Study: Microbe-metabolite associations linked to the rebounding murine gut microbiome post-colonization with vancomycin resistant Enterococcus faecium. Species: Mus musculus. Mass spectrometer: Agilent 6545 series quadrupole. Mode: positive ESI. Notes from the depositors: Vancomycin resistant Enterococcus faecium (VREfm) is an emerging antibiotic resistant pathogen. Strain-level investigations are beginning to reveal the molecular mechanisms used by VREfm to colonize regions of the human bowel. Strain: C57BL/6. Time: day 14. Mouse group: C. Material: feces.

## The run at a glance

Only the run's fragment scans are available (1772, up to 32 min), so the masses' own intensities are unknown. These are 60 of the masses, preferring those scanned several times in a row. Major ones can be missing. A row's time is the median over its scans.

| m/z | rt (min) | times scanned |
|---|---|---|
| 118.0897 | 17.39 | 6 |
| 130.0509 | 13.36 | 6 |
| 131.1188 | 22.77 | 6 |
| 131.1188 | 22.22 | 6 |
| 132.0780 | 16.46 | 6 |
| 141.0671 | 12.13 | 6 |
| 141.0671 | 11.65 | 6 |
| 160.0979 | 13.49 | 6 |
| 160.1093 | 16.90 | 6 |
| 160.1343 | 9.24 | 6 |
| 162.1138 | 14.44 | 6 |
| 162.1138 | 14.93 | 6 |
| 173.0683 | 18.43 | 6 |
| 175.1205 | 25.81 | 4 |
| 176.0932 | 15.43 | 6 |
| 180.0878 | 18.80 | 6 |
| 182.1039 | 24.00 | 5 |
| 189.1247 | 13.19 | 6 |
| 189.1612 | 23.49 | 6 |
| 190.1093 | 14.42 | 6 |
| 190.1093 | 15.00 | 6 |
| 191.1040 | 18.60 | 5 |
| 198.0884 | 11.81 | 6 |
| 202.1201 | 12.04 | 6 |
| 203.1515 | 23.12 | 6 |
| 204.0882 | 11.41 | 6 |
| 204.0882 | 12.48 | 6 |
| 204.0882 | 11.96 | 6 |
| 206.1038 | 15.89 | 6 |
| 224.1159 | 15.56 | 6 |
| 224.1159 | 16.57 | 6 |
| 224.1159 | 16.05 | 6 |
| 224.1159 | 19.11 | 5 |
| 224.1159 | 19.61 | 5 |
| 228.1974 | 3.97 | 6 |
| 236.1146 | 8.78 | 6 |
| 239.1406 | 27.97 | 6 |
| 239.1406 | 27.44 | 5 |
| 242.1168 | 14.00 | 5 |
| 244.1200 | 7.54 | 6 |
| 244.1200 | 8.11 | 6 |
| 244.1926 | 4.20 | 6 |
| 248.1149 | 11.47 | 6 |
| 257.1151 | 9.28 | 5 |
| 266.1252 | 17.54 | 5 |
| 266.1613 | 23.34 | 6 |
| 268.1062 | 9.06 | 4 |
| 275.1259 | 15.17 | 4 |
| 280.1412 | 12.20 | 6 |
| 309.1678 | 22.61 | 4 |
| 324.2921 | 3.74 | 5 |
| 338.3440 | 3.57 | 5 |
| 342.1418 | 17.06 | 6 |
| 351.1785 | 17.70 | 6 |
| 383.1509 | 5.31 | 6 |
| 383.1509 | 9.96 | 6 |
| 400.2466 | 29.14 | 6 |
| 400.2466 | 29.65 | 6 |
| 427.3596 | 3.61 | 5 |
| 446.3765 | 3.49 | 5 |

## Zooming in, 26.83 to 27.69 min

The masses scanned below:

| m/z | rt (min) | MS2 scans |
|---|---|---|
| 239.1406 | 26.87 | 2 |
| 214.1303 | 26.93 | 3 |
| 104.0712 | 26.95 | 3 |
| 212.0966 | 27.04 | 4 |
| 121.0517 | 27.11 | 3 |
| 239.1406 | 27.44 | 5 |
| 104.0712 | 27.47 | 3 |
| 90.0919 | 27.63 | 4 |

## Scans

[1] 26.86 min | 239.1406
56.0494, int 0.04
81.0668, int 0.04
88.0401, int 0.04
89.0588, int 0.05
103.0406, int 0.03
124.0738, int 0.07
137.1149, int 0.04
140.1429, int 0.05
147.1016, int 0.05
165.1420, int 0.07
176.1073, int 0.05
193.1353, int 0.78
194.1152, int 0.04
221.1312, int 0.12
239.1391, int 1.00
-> Ion formula C12H19N2O3+; adduct and structure open. This scan alone may not settle the call.

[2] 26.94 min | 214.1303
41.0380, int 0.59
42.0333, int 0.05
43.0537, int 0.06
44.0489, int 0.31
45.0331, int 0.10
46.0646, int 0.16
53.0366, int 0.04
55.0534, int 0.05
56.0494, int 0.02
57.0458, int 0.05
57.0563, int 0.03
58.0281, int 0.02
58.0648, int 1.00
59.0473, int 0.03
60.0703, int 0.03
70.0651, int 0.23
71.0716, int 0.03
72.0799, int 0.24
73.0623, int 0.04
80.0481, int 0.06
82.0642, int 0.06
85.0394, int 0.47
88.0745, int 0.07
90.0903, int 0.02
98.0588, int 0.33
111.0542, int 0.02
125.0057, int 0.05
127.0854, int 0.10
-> C8H16N5O2+; most likely C8H15N5O2 as [M+H]+. No structure assigned. Likely class: Carboxylic acids and derivatives. This scan alone may not settle the call.
Ranked candidates for C8H15N5O2 [M+H]+:
  35% 2-[3-[(2S)-3,6-dioxopiperazin-2-yl]propyl]guanidine, NC(N)=NCCCC1NC(=O)CNC1=O
  3% CC1(C)C(=O)NC(=O)N1CCN=C(N)N
  62% something else

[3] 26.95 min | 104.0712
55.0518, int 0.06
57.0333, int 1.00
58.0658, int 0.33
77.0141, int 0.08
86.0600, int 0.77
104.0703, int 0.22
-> Losses from the precursor: H2O to 86.0600, CH2O2 to 58.0658. Likely 3-aminoisobutanoic acid, CC(CN)C(=O)O or a close isomer (C4H9NO2, [M+H]+).
Ranked candidates for C4H9NO2 [M+H]+:
  39% 3-aminoisobutanoic acid, CC(CN)C(=O)O
  61% something else

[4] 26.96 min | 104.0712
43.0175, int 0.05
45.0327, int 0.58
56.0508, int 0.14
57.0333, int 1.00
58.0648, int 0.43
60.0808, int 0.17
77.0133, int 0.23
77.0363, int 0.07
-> Losses from the precursor: CO2 to 60.0808, CH2O2 to 58.0648. Likely 3-aminoisobutanoic acid, CC(CN)C(=O)O or a close isomer (C4H9NO2, [M+H]+).
Ranked candidates for C4H9NO2 [M+H]+:
  45% 3-aminoisobutanoic acid, CC(CN)C(=O)O
  55% something else

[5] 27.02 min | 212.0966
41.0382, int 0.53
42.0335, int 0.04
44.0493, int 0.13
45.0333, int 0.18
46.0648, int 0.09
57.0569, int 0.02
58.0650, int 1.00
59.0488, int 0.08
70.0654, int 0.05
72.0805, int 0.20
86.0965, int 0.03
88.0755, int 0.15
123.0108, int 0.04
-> Likely C[N+](C)(CCO)CCCS(=O)(=O)[O-] (C7H18NO4S, [M]+).
Ranked candidates for C7H17NO4S [M]+:
  81% C[N+](C)(CCO)CCCS(=O)(=O)[O-]
  19% something else

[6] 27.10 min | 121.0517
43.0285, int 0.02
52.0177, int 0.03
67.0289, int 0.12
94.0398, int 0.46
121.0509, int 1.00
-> Losses from the precursor: HCN to 94.0398. Likely Purine, c1ncc2nc[nH]c2n1 (C5H4N4, [M+H]+).
Ranked candidates for C5H4N4 [M+H]+:
  86% Purine, c1ncc2nc[nH]c2n1
  14% something else

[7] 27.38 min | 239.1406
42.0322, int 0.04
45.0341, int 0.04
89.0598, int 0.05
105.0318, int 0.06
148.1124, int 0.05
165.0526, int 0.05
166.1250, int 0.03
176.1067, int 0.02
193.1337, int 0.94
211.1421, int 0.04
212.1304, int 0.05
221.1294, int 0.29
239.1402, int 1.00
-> Losses from the precursor: H2O to 221.1294, CH2O2 to 193.1337. Ion formula C12H19N2O3+; adduct and structure open. This scan alone may not settle the call.
Ranked candidates for C12H18N2O3 [M+H]+:
  4% O=C(O)C1C2CNCC(C2)C2CCCC(=O)N21
  4% 2-amino-6-(2-formyl-5-methylpyrrol-1-yl)hexanoic acid, Cc1ccc(C=O)n1CCCCC(N)C(=O)O (in silico)
  3% O=C(O)C1CC2(CN1)CC1(CCCC1)NC2=O
  89% something else

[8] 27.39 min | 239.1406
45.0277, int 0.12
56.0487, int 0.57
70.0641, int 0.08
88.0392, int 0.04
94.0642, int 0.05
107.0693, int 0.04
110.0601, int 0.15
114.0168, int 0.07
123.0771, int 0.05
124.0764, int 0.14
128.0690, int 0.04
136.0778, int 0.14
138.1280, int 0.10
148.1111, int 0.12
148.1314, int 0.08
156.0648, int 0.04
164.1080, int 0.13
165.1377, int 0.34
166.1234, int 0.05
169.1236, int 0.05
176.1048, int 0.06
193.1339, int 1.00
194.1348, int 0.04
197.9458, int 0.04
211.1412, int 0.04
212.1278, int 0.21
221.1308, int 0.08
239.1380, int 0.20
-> Losses from the precursor: HCN to 212.1278, CH2O2 to 193.1339, C2H2O3 to 165.1377, C2H5NO2 to 164.1080. Ion formula C12H19N2O3+; adduct and structure open. This scan alone may not settle the call.
Ranked candidates for C12H18N2O3 [M+H]+:
  4% O=C(O)C1C2CNCC(C2)C2CCCC(=O)N21
  4% 2-amino-6-(2-formyl-5-methylpyrrol-1-yl)hexanoic acid, Cc1ccc(C=O)n1CCCCC(N)C(=O)O (in silico)
  3% O=C(O)C1CC2(CN1)CC1(CCCC1)NC2=O
  89% something else

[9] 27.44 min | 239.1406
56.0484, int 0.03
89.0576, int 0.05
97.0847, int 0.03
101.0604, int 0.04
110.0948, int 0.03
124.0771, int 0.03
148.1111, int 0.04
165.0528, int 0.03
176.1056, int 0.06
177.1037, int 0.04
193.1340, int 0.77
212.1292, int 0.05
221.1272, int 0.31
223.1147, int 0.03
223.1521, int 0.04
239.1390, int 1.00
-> Losses from the precursor: H2O to 221.1272, CH2O2 to 193.1340. Ion formula C12H19N2O3+; adduct and structure open. This scan alone may not settle the call.

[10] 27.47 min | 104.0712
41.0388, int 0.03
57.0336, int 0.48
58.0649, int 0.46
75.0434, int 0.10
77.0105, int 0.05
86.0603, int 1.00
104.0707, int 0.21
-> Losses from the precursor: H2O to 86.0603, CH2O2 to 58.0649. Tentatively 3-aminoisobutanoic acid, CC(CN)C(=O)O or a related isomer (C4H9NO2, [M+H]+).
Ranked candidates for C4H9NO2 [M+H]+:
  40% 3-aminoisobutanoic acid, CC(CN)C(=O)O
  60% something else

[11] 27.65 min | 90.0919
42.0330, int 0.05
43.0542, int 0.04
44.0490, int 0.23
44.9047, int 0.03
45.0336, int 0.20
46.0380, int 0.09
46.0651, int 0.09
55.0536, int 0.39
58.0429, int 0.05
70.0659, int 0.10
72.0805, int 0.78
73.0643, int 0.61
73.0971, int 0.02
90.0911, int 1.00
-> Losses from the precursor: NH3 to 73.0643, H2O to 72.0805, H2O + NH3 to 55.0536, C2H6O to 44.0490. [M+H]+ of C4H11NO; best candidate, uncertain: Dimethylethanolamine, CN(C)CCO.
Ranked candidates for C4H11NO [M+H]+:
  55% Dimethylethanolamine, CN(C)CCO
  15% 3-aminobutan-2-ol, CC(N)C(C)O
  30% something else

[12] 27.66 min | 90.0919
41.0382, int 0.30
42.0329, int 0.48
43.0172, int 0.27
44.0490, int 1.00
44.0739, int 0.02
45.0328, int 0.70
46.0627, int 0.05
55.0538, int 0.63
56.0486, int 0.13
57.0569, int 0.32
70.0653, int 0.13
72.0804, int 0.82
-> Losses from the precursor: H2O to 72.0804, H2O + NH3 to 55.0538, C2H7N to 45.0328, C2H6O to 44.0490. [M+H]+ of C4H11NO; best candidate, uncertain: Dimethylethanolamine, CN(C)CCO.
Ranked candidates for C4H11NO [M+H]+:
  56% Dimethylethanolamine, CN(C)CCO
  15% 3-aminobutan-2-ol, CC(N)C(C)O
  29% something else

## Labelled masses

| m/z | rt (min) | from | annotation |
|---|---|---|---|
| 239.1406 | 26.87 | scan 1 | probably C12H19N2O3+ |
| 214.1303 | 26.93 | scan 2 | probably C8H15N5O2 [M+H]+ |
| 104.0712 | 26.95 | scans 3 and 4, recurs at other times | likely 3-aminoisobutanoic acid or an isomer, C4H9NO2 [M+H]+ (perhaps background, or a peak's tail) |
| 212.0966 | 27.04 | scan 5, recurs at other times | likely C[N+](C)(CCO)CCCS(=O)(=O)[O-], C7H18NO4S [M]+, usually a lab contaminant (perhaps background, or a peak's tail) |
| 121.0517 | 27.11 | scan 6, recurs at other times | likely Purine, C5H4N4 [M+H]+ (perhaps background, or a peak's tail) |
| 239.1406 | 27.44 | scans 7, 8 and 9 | probably C12H19N2O3+ |
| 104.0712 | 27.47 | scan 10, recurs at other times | tentatively 3-aminoisobutanoic acid or an isomer, C4H9NO2 [M+H]+ (perhaps background, or a peak's tail) |
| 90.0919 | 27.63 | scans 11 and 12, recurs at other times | tentatively Dimethylethanolamine, C4H11NO [M+H]+ (perhaps background, or a peak's tail) |